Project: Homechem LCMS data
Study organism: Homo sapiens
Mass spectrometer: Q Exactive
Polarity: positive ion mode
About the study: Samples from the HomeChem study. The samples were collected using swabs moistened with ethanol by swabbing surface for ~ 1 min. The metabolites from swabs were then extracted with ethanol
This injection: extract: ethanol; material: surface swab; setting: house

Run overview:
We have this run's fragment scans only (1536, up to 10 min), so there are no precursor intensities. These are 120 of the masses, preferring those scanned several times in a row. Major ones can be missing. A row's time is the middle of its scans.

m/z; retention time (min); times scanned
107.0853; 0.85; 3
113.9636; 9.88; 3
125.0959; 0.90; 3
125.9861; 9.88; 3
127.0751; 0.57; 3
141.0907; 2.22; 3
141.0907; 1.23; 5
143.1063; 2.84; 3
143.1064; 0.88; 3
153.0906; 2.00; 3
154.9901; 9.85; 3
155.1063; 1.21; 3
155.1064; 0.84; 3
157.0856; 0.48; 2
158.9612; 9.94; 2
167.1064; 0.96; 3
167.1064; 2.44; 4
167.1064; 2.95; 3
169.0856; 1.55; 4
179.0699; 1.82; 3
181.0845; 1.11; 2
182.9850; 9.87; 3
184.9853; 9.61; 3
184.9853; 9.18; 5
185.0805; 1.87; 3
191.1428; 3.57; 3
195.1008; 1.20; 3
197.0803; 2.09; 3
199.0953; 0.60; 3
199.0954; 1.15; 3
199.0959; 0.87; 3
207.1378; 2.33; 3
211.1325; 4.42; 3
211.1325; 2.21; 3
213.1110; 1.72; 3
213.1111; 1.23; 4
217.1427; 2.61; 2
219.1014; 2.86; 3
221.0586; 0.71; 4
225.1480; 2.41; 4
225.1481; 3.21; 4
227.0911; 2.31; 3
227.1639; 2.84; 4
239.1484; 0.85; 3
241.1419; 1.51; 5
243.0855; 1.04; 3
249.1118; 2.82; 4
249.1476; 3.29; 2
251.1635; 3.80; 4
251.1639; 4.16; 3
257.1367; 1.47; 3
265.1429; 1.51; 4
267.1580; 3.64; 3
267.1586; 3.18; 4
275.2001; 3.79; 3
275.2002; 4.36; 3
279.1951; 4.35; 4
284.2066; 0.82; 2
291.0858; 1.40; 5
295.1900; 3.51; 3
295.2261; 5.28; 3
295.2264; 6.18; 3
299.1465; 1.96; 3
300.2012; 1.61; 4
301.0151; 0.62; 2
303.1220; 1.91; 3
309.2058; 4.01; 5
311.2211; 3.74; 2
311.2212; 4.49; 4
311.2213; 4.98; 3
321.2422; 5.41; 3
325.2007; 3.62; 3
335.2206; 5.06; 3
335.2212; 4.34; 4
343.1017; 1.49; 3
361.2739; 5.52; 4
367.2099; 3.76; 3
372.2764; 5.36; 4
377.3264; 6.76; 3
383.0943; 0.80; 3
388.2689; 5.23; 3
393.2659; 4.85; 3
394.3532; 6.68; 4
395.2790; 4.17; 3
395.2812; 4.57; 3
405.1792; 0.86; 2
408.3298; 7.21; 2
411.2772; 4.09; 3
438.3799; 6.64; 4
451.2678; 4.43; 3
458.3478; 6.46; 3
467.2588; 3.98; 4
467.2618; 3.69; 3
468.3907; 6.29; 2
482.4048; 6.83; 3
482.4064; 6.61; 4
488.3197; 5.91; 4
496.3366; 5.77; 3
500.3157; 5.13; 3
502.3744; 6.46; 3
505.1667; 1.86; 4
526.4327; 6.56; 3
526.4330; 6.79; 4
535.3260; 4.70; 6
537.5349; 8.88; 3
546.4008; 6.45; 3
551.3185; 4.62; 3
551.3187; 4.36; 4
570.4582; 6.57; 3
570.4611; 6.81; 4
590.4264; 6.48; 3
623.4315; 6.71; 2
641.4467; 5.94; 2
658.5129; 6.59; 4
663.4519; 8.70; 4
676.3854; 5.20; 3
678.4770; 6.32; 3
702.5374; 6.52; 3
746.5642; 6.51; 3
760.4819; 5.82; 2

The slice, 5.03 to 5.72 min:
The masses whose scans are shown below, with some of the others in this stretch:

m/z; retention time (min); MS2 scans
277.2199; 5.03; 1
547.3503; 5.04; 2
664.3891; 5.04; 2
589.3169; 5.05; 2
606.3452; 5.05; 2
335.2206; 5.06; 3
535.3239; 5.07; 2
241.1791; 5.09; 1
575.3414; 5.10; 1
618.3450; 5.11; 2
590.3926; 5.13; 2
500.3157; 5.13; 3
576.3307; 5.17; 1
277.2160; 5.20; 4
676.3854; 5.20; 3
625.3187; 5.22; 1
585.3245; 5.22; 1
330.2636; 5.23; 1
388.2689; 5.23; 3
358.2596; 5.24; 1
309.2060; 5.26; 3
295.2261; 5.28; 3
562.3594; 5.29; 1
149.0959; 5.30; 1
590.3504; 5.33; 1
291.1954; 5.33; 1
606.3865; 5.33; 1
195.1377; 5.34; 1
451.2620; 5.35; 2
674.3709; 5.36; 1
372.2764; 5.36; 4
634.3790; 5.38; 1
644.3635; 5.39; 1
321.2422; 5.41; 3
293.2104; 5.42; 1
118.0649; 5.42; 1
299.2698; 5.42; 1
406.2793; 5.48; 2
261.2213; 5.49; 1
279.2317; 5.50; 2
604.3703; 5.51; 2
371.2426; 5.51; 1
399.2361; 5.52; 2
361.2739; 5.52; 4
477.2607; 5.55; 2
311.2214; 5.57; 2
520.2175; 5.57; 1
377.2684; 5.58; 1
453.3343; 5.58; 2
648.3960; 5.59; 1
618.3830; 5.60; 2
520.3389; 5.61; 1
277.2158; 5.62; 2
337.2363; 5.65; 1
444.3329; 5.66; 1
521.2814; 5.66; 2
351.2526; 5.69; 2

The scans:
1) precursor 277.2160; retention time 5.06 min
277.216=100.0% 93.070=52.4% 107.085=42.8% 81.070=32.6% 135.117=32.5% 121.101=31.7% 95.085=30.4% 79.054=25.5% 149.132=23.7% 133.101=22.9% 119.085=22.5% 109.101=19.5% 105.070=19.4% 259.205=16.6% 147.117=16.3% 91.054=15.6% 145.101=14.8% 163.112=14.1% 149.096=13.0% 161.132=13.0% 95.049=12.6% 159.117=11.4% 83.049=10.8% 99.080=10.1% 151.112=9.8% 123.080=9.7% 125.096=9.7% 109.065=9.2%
Composition C18H29O2+; not identified further.
Annotated peaks: 79.054 C6H7+; 81.070 C6H9+; 83.049 C5H7O+; 91.054 C7H7+; 93.070 C7H9+; 95.049 C6H7O+; 95.085 C7H11+; 99.080 C6H11O+; 105.070 C8H9+; 107.085 C8H11+; 109.065 C7H9O+; 109.101 C8H13+; 119.085 C9H11+; 123.080 C8H11O+; 133.101 C10H13+; 135.117 C10H15+; 145.101 C11H13+; 147.117 C11H15+; 149.096 C10H13O+; 149.132 C11H17+; 151.112 C10H15O+; 159.117 C12H15+; 161.132 C12H17+; 163.112 C11H15O+; 259.205 C18H27O+; 277.216 precursor

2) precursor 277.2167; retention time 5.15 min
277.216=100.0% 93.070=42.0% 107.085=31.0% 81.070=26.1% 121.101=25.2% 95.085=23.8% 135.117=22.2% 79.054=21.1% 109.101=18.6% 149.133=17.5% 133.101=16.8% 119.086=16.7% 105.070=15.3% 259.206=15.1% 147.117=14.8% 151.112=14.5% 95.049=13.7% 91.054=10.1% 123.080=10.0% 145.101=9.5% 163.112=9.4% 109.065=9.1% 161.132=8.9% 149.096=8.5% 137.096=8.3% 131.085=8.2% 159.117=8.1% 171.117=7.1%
Composition C18H29O2+; not identified further.
Annotated peaks: 79.054 C6H7+; 81.070 C6H9+; 91.054 C7H7+; 93.070 C7H9+; 95.049 C6H7O+; 95.085 C7H11+; 105.070 C8H9+; 107.085 C8H11+; 109.065 C7H9O+; 109.101 C8H13+; 119.086 C9H11+; 123.080 C8H11O+; 131.085 C10H11+; 133.101 C10H13+; 135.117 C10H15+; 137.096 C9H13O+; 145.101 C11H13+; 147.117 C11H15+; 149.096 C10H13O+; 149.133 C11H17+; 151.112 C10H15O+; 159.117 C12H15+; 161.132 C12H17+; 163.112 C11H15O+; 259.206 C18H27O+; 277.216 precursor

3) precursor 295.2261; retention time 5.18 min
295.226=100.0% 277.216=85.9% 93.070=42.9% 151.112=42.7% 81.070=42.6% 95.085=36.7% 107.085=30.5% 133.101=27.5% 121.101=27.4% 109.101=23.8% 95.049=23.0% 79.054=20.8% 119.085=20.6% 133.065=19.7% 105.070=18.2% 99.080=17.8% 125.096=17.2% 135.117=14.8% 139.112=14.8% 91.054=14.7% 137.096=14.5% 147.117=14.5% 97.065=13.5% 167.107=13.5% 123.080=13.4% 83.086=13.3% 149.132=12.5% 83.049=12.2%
Composition C18H31O3+; not identified further. Likely class: Fatty Acyls.
Annotated peaks: 79.054 C6H7+; 81.070 C6H9+; 83.049 C5H7O+; 83.086 C6H11+; 91.054 C7H7+; 93.070 C7H9+; 95.049 C6H7O+; 95.085 C7H11+; 97.065 C6H9O+; 99.080 C6H11O+; 105.070 C8H9+; 107.085 C8H11+; 109.101 C8H13+; 119.085 C9H11+; 123.080 C8H11O+; 133.065 C9H9O+; 133.101 C10H13+; 135.117 C10H15+; 137.096 C9H13O+; 139.112 C9H15O+; 147.117 C11H15+; 149.132 C11H17+; 151.112 C10H15O+; 167.107 C10H15O2+; 277.216 C18H29O2+; 295.226 precursor

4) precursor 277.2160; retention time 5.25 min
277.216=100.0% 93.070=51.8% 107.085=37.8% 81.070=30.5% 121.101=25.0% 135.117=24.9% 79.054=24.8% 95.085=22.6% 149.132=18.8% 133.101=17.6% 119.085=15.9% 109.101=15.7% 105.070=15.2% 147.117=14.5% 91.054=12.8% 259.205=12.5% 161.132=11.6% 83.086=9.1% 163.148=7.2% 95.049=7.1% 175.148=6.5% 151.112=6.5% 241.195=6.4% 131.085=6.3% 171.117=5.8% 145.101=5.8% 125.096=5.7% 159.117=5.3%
Composition C18H29O2+; not identified further.
Annotated peaks: 79.054 C6H7+; 81.070 C6H9+; 83.086 C6H11+; 91.054 C7H7+; 93.070 C7H9+; 95.049 C6H7O+; 95.085 C7H11+; 105.070 C8H9+; 107.085 C8H11+; 109.101 C8H13+; 119.085 C9H11+; 131.085 C10H11+; 133.101 C10H13+; 135.117 C10H15+; 145.101 C11H13+; 147.117 C11H15+; 149.132 C11H17+; 151.112 C10H15O+; 159.117 C12H15+; 161.132 C12H17+; 163.148 C12H19+; 175.148 C13H19+; 241.195 C18H25+; 259.205 C18H27O+; 277.216 precursor

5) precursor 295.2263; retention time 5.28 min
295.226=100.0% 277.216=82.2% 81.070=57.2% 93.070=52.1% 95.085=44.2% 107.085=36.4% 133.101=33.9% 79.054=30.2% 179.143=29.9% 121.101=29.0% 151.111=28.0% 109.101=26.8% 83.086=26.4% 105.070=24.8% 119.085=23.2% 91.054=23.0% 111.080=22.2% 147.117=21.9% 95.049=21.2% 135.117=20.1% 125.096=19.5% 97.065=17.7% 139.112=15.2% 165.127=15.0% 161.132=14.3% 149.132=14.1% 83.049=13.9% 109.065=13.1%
Composition C18H31O3+; not identified further.
Annotated peaks: 79.054 C6H7+; 81.070 C6H9+; 83.049 C5H7O+; 83.086 C6H11+; 91.054 C7H7+; 93.070 C7H9+; 95.049 C6H7O+; 95.085 C7H11+; 97.065 C6H9O+; 105.070 C8H9+; 107.085 C8H11+; 109.065 C7H9O+; 109.101 C8H13+; 111.080 C7H11O+; 119.085 C9H11+; 133.101 C10H13+; 135.117 C10H15+; 139.112 C9H15O+; 147.117 C11H15+; 149.132 C11H17+; 151.111 C10H15O+; 161.132 C12H17+; 165.127 C11H17O+; 179.143 C12H19O+; 277.216 C18H29O2+; 295.226 precursor

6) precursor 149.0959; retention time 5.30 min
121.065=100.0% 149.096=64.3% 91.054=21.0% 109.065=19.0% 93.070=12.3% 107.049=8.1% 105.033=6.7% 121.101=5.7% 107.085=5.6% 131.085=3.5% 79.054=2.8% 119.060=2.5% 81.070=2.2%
Composition C10H13O+; not identified further.
Annotated peaks: 91.054 C7H7+; 93.070 C7H9+; 105.033 C7H5O+; 107.049 C7H7O+; 107.085 C8H11+; 109.065 C7H9O+; 121.065 C8H9O+; 149.096 precursor

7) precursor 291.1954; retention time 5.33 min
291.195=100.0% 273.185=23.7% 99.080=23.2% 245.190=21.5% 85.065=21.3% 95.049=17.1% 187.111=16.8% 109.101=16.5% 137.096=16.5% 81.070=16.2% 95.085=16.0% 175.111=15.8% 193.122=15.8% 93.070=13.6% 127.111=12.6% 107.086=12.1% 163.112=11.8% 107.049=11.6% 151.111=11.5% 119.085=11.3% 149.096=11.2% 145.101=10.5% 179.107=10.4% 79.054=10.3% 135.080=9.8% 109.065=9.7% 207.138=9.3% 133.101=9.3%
Composition C18H27O3+; not identified further.
Annotated peaks: 79.054 C6H7+; 81.070 C6H9+; 85.065 C5H9O+; 93.070 C7H9+; 95.049 C6H7O+; 95.085 C7H11+; 99.080 C6H11O+; 107.049 C7H7O+; 107.086 C8H11+; 109.065 C7H9O+; 109.101 C8H13+; 119.085 C9H11+; 127.111 C8H15O+; 133.101 C10H13+; 137.096 C9H13O+; 145.101 C11H13+; 149.096 C10H13O+; 151.111 C10H15O+; 163.112 C11H15O+; 175.111 C12H15O+; 179.107 C11H15O2+; 187.111 C13H15O+; 193.122 C12H17O2+; 207.138 C13H19O2+; 245.190 C17H25O+; 273.185 C18H25O2+; 291.195 precursor

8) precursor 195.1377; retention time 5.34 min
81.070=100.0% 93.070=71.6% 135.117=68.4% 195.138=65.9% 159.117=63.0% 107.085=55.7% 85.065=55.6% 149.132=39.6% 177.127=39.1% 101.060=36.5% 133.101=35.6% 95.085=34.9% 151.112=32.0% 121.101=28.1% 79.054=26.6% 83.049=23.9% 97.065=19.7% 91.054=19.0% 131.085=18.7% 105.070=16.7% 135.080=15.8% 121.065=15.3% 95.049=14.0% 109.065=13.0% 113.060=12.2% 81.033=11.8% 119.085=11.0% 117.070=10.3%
Composition C12H19O2+; not identified further.
Annotated peaks: 79.054 C6H7+; 81.033 C5H5O+; 81.070 C6H9+; 83.049 C5H7O+; 85.065 C5H9O+; 91.054 C7H7+; 93.070 C7H9+; 95.049 C6H7O+; 95.085 C7H11+; 97.065 C6H9O+; 101.060 C5H9O2+; 105.070 C8H9+; 107.085 C8H11+; 109.065 C7H9O+; 113.060 C6H9O2+; 117.070 C9H9+; 119.085 C9H11+; 121.065 C8H9O+; 131.085 C10H11+; 133.101 C10H13+; 135.117 C10H15+; 149.132 C11H17+; 151.112 C10H15O+; 159.117 C12H15+; 177.127 C12H17O+; 195.138 precursor

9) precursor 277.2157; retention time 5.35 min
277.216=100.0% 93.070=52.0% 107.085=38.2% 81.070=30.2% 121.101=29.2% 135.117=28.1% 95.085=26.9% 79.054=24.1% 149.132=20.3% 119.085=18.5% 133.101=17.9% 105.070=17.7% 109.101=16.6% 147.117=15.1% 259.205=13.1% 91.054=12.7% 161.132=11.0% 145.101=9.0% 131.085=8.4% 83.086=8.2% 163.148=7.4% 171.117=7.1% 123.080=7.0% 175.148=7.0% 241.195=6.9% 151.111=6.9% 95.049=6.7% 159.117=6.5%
Composition C18H29O2+; not identified further.
Annotated peaks: 79.054 C6H7+; 81.070 C6H9+; 83.086 C6H11+; 91.054 C7H7+; 93.070 C7H9+; 95.049 C6H7O+; 95.085 C7H11+; 105.070 C8H9+; 107.085 C8H11+; 109.101 C8H13+; 119.085 C9H11+; 123.080 C8H11O+; 131.085 C10H11+; 133.101 C10H13+; 135.117 C10H15+; 145.101 C11H13+; 147.117 C11H15+; 149.132 C11H17+; 151.111 C10H15O+; 159.117 C12H15+; 161.132 C12H17+; 163.148 C12H19+; 175.148 C13H19+; 241.195 C18H25+; 259.205 C18H27O+; 277.216 precursor

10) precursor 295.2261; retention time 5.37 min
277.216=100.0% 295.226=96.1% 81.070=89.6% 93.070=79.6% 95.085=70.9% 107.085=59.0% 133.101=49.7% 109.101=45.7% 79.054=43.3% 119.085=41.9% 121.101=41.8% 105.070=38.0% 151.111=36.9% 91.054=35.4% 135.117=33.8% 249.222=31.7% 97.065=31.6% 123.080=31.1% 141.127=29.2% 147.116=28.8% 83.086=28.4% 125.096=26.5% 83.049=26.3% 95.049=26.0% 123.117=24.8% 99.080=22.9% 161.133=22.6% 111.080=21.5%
Composition C18H31O3+; not identified further.
Annotated peaks: 79.054 C6H7+; 81.070 C6H9+; 83.049 C5H7O+; 83.086 C6H11+; 91.054 C7H7+; 93.070 C7H9+; 95.049 C6H7O+; 95.085 C7H11+; 97.065 C6H9O+; 99.080 C6H11O+; 105.070 C8H9+; 107.085 C8H11+; 109.101 C8H13+; 111.080 C7H11O+; 119.085 C9H11+; 123.080 C8H11O+; 123.117 C9H15+; 133.101 C10H13+; 135.117 C10H15+; 141.127 C9H17O+; 147.116 C11H15+; 151.111 C10H15O+; 161.133 C12H17+; 249.222 C17H29O+; 277.216 C18H29O2+; 295.226 precursor

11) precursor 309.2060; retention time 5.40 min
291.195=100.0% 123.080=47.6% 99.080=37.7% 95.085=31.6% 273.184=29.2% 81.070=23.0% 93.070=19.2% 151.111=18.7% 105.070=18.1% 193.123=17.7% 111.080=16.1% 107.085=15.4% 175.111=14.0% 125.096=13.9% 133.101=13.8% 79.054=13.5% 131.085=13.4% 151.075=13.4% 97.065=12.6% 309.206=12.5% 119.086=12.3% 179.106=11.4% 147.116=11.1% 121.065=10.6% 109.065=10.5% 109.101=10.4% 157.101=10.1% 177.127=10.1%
Composition C18H29O4+; not identified further.
Annotated peaks: 79.054 C6H7+; 81.070 C6H9+; 93.070 C7H9+; 95.085 C7H11+; 97.065 C6H9O+; 99.080 C6H11O+; 105.070 C8H9+; 107.085 C8H11+; 109.065 C7H9O+; 109.101 C8H13+; 111.080 C7H11O+; 119.086 C9H11+; 121.065 C8H9O+; 123.080 C8H11O+; 131.085 C10H11+; 133.101 C10H13+; 147.116 C11H15+; 151.075 C9H11O2+; 151.111 C10H15O+; 157.101 C12H13+; 175.111 C12H15O+; 177.127 C12H17O+; 179.106 C11H15O2+; 193.123 C12H17O2+; 273.184 C18H25O2+; 291.195 C18H27O3+; 309.206 precursor

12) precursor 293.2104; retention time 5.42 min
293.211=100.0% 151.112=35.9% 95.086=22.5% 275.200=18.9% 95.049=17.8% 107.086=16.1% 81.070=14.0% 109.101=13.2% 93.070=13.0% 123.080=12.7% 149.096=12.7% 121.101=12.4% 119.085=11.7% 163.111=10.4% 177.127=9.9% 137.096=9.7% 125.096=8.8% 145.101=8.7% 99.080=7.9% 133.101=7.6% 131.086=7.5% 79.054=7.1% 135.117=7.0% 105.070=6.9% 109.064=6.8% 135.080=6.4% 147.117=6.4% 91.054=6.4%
Composition C18H29O3+; not identified further.
Annotated peaks: 79.054 C6H7+; 81.070 C6H9+; 91.054 C7H7+; 93.070 C7H9+; 95.049 C6H7O+; 95.086 C7H11+; 99.080 C6H11O+; 105.070 C8H9+; 107.086 C8H11+; 109.064 C7H9O+; 109.101 C8H13+; 119.085 C9H11+; 123.080 C8H11O+; 131.086 C10H11+; 133.101 C10H13+; 135.117 C10H15+; 137.096 C9H13O+; 145.101 C11H13+; 147.117 C11H15+; 149.096 C10H13O+; 151.112 C10H15O+; 163.111 C11H15O+; 177.127 C12H17O+; 275.200 C18H27O2+; 293.211 precursor

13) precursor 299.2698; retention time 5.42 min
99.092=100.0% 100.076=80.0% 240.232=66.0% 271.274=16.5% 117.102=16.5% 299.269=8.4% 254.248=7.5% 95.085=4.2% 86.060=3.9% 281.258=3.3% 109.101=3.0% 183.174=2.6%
C17H35N2O2+; most likely C17H34N2O2 as [M+H]+. No structure assigned.
Annotated peaks: 95.085 C7H11+; 99.092 C5H11N2+; 100.076 C5H10NO+; 117.102 C5H13N2O+; 240.232 C15H30NO+; 254.248 C16H32NO+; 271.274 C16H35N2O+; 299.269 precursor
Structure candidates for C17H34N2O2 [M+H]+, most likely first: 8% CCCCCCCCCCCC(=O)NCCCN(C)C=O (in silico); 3% CCCCCCCCCCCC(=O)NCCCCNC=O (in silico); 89% none of these

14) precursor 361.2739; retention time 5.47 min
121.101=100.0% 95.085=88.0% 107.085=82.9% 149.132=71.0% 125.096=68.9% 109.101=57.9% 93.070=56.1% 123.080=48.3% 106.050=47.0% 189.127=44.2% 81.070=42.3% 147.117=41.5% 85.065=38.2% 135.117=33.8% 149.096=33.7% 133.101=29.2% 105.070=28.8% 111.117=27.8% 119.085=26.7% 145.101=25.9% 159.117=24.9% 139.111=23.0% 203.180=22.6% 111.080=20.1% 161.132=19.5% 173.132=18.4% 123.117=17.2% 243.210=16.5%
Composition C23H37O3+; not identified further.
Annotated peaks: 81.070 C6H9+; 85.065 C5H9O+; 93.070 C7H9+; 95.085 C7H11+; 105.070 C8H9+; 107.085 C8H11+; 109.101 C8H13+; 111.080 C7H11O+; 111.117 C8H15+; 119.085 C9H11+; 123.080 C8H11O+; 123.117 C9H15+; 133.101 C10H13+; 135.117 C10H15+; 139.111 C9H15O+; 145.101 C11H13+; 147.117 C11H15+; 149.096 C10H13O+; 149.132 C11H17+; 159.117 C12H15+; 161.132 C12H17+; 173.132 C13H17+; 189.127 C13H17O+; 203.180 C15H23+; 243.210 C18H27+

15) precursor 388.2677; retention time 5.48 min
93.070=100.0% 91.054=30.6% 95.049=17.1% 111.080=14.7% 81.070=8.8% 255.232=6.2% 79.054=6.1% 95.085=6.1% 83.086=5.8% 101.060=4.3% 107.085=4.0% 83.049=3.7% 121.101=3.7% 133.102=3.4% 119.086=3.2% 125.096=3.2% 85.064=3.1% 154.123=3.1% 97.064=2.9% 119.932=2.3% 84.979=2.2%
Composition C20H38NO6+; not identified further.
Annotated peaks: 79.054 C6H7+; 81.070 C6H9+; 83.086 C6H11+; 91.054 C7H7+; 93.070 C7H9+; 95.049 C6H7O+; 95.085 C7H11+; 101.060 C5H9O2+; 107.085 C8H11+; 111.080 C7H11O+; 255.232 C16H31O2+

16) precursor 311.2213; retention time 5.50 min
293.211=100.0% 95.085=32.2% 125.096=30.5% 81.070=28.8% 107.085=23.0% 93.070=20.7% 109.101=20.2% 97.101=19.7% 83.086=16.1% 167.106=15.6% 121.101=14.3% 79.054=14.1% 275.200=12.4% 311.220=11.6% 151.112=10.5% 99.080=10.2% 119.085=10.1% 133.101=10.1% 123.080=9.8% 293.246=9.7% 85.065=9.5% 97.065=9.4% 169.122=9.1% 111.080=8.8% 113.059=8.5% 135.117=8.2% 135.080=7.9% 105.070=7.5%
Composition C18H31O4+; not identified further.
Annotated peaks: 79.054 C6H7+; 81.070 C6H9+; 83.086 C6H11+; 85.065 C5H9O+; 93.070 C7H9+; 95.085 C7H11+; 97.065 C6H9O+; 97.101 C7H13+; 99.080 C6H11O+; 105.070 C8H9+; 107.085 C8H11+; 109.101 C8H13+; 111.080 C7H11O+; 113.059 C6H9O2+; 119.085 C9H11+; 123.080 C8H11O+; 133.101 C10H13+; 135.117 C10H15+; 151.112 C10H15O+; 167.106 C10H15O2+; 169.122 C10H17O2+; 275.200 C18H27O2+; 293.211 C18H29O3+; 311.220 precursor

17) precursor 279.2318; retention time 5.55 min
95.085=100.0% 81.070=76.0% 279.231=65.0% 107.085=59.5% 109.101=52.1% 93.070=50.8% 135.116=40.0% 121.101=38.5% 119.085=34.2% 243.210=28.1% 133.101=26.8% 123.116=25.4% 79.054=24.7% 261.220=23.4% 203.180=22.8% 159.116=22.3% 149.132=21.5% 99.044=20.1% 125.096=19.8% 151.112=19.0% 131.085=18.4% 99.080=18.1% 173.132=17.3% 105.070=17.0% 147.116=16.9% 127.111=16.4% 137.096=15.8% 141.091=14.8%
Composition C18H31O2+; not identified further.
Annotated peaks: 79.054 C6H7+; 81.070 C6H9+; 93.070 C7H9+; 95.085 C7H11+; 99.044 C5H7O2+; 99.080 C6H11O+; 105.070 C8H9+; 107.085 C8H11+; 109.101 C8H13+; 119.085 C9H11+; 123.116 C9H15+; 127.111 C8H15O+; 131.085 C10H11+; 133.101 C10H13+; 135.116 C10H15+; 137.096 C9H13O+; 141.091 C8H13O2+; 147.116 C11H15+; 149.132 C11H17+; 151.112 C10H15O+; 203.180 C15H23+; 243.210 C18H27+; 261.220 C18H29O+; 279.231 precursor

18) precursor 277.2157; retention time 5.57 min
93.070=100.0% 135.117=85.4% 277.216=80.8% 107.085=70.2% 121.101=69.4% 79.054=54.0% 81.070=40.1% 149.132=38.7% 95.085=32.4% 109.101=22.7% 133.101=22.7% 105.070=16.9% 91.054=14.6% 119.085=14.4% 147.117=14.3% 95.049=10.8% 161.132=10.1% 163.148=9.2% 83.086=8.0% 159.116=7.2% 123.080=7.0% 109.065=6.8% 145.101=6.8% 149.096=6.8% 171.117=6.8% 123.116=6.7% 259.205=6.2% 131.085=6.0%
Composition C18H29O2+; not identified further. Possibly formed in the source.
Annotated peaks: 79.054 C6H7+; 81.070 C6H9+; 83.086 C6H11+; 91.054 C7H7+; 93.070 C7H9+; 95.049 C6H7O+; 95.085 C7H11+; 105.070 C8H9+; 107.085 C8H11+; 109.065 C7H9O+; 109.101 C8H13+; 119.085 C9H11+; 123.080 C8H11O+; 123.116 C9H15+; 131.085 C10H11+; 133.101 C10H13+; 135.117 C10H15+; 145.101 C11H13+; 147.117 C11H15+; 149.096 C10H13O+; 149.132 C11H17+; 159.116 C12H15+; 161.132 C12H17+; 163.148 C12H19+; 259.205 C18H27O+; 277.216 precursor

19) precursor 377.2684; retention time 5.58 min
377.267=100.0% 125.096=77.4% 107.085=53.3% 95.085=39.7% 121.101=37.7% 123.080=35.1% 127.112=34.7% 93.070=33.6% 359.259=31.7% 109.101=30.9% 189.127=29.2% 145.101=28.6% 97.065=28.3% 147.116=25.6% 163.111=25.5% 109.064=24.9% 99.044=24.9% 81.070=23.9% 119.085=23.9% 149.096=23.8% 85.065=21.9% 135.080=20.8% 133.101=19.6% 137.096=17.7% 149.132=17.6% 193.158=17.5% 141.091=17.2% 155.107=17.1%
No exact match. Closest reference: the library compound, CC1CCC2(CO)C(C(=O)O)=CCCC2C1(C)CCC(CO)CCO ([M+H-2H2O]+ 319.2268), shifted by +58.0419 (+C3H6O). (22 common, 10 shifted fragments) That gives C23H37O4+. The link is tentative.
Annotated peaks: 81.070 C6H9+; 85.065 C5H9O+; 93.070 C7H9+; 95.085 C7H11+; 97.065 C6H9O+; 107.085 C8H11+; 109.101 C8H13+; 119.085 C9H11+; 127.112 C8H15O+; 133.101 C10H13+; 137.096 C9H13O+; 141.091 C8H13O2+; 145.101 C11H13+; 147.116 C11H15+; 149.096 C10H13O+; 149.132 C11H17+; 155.107 C9H15O2+; 163.111 C11H15O+; 189.127 C13H17O+; 193.158 C13H21O+; 359.259 C23H35O3+; 377.267 precursor

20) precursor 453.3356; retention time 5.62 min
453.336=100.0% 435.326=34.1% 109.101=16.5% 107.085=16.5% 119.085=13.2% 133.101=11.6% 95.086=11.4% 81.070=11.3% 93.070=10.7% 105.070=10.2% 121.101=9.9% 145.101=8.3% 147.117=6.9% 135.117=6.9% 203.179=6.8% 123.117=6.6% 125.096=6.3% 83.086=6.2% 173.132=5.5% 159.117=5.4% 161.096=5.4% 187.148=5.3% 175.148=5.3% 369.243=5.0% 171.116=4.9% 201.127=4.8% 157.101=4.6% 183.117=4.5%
Composition C30H45O3+; not identified further.
Annotated peaks: 81.070 C6H9+; 83.086 C6H11+; 93.070 C7H9+; 95.086 C7H11+; 105.070 C8H9+; 107.085 C8H11+; 109.101 C8H13+; 119.085 C9H11+; 123.117 C9H15+; 133.101 C10H13+; 135.117 C10H15+; 145.101 C11H13+; 147.117 C11H15+; 157.101 C12H13+; 159.117 C12H15+; 161.096 C11H13O+; 171.116 C13H15+; 173.132 C13H17+; 175.148 C13H19+; 183.117 C14H15+; 187.148 C14H19+; 201.127 C14H17O+; 203.179 C15H23+; 369.243 C24H33O3+; 435.326 C30H43O2+; 453.336 precursor

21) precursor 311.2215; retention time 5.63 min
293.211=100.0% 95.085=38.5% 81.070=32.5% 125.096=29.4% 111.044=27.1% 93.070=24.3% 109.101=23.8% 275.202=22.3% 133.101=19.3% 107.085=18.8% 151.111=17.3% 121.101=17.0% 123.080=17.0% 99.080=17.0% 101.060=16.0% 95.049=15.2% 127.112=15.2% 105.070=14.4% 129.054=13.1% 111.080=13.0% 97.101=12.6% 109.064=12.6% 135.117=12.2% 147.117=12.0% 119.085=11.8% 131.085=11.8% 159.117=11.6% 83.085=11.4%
Composition C18H31O4+; not identified further.
Annotated peaks: 81.070 C6H9+; 83.085 C6H11+; 93.070 C7H9+; 95.049 C6H7O+; 95.085 C7H11+; 97.101 C7H13+; 99.080 C6H11O+; 101.060 C5H9O2+; 105.070 C8H9+; 107.085 C8H11+; 109.064 C7H9O+; 109.101 C8H13+; 111.044 C6H7O2+; 111.080 C7H11O+; 119.085 C9H11+; 123.080 C8H11O+; 127.112 C8H15O+; 129.054 C6H9O3+; 131.085 C10H11+; 133.101 C10H13+; 135.117 C10H15+; 147.117 C11H15+; 151.111 C10H15O+; 159.117 C12H15+; 293.211 C18H29O3+

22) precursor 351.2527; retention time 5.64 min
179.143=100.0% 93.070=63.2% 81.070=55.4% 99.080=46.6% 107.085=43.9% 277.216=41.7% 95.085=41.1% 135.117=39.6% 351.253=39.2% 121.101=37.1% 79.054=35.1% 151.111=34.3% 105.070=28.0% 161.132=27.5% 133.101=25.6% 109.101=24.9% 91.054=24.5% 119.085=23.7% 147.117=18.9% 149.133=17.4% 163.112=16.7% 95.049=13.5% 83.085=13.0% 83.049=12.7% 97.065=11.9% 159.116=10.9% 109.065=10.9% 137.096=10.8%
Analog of FA 18:3;O; mass difference +56.0262, +C3H4O. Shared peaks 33, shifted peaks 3. Likely C21H34O4, observed as [M+H]+. Treat the relationship as a lead only.
Annotated peaks: 79.054 C6H7+; 81.070 C6H9+; 83.049 C5H7O+; 83.085 C6H11+; 91.054 C7H7+; 93.070 C7H9+; 95.049 C6H7O+; 95.085 C7H11+; 97.065 C6H9O+; 99.080 C6H11O+; 105.070 C8H9+; 107.085 C8H11+; 109.065 C7H9O+; 109.101 C8H13+; 119.085 C9H11+; 133.101 C10H13+; 135.117 C10H15+; 137.096 C9H13O+; 147.117 C11H15+; 149.133 C11H17+; 151.111 C10H15O+; 159.116 C12H15+; 161.132 C12H17+; 163.112 C11H15O+; 179.143 C12H19O+; 277.216 C18H29O2+; 351.253 precursor

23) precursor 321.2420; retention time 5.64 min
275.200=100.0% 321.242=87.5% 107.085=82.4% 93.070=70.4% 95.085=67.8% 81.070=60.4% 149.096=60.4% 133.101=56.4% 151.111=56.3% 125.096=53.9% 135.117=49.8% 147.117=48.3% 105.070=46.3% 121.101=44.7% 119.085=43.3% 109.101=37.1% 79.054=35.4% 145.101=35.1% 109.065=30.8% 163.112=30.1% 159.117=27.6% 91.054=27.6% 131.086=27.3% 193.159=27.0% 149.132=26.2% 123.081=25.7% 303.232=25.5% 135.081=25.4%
Composition C20H33O3+; not identified further.
Annotated peaks: 79.054 C6H7+; 81.070 C6H9+; 91.054 C7H7+; 93.070 C7H9+; 95.085 C7H11+; 105.070 C8H9+; 107.085 C8H11+; 109.065 C7H9O+; 109.101 C8H13+; 119.085 C9H11+; 123.081 C8H11O+; 131.086 C10H11+; 133.101 C10H13+; 135.117 C10H15+; 145.101 C11H13+; 147.117 C11H15+; 149.096 C10H13O+; 149.132 C11H17+; 151.111 C10H15O+; 159.117 C12H15+; 163.112 C11H15O+; 193.159 C13H21O+; 275.200 C18H27O2+; 303.232 C20H31O2+; 321.242 precursor

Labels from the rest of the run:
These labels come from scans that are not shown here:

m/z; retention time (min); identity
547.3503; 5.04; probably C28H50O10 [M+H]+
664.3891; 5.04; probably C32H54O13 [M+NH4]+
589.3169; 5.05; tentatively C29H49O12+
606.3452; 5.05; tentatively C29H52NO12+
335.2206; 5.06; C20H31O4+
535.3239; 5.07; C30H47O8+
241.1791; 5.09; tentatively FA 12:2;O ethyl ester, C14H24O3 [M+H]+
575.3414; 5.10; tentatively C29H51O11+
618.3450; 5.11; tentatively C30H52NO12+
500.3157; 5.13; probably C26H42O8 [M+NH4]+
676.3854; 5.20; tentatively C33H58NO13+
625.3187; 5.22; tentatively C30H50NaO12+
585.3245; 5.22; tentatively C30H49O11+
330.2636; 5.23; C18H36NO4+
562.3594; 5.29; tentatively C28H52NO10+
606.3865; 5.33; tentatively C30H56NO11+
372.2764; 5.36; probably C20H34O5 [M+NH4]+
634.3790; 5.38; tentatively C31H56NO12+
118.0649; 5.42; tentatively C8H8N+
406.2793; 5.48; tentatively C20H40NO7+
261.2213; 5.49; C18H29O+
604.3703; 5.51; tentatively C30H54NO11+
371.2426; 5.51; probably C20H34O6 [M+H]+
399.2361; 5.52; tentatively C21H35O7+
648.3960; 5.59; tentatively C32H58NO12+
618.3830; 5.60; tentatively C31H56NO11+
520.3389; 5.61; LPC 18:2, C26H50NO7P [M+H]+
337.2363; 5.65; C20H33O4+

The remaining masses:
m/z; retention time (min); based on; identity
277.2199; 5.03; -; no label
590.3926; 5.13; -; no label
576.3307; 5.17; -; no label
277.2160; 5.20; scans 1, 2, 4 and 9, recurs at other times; C18H29O2+ (perhaps background, or a peak's tail)
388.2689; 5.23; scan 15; C20H38NO6+
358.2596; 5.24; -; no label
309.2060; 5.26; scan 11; C18H29O4+
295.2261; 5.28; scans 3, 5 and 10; C18H31O3+
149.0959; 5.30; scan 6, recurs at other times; C10H13O+ (perhaps background, or a peak's tail)
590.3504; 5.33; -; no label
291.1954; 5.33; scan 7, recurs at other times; C18H27O3+ (perhaps background, or a peak's tail)
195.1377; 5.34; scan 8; C12H19O2+
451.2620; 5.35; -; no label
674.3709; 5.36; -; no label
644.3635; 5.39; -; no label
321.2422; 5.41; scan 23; C20H33O3+
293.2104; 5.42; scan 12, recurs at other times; C18H29O3+ (perhaps background, or a peak's tail)
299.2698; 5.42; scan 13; probably C17H34N2O2 [M+H]+
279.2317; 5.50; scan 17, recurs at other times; C18H31O2+ (perhaps background, or a peak's tail)
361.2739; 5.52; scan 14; C23H37O3+
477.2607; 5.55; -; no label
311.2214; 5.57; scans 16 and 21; C18H31O4+
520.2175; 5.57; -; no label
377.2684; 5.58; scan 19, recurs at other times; C23H37O4+ (perhaps background, or a peak's tail)
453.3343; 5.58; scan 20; C30H45O3+
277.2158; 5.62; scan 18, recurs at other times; C18H29O2+ (perhaps background, or a peak's tail)
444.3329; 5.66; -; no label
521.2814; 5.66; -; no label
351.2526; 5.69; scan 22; probably C21H34O4 [M+H]+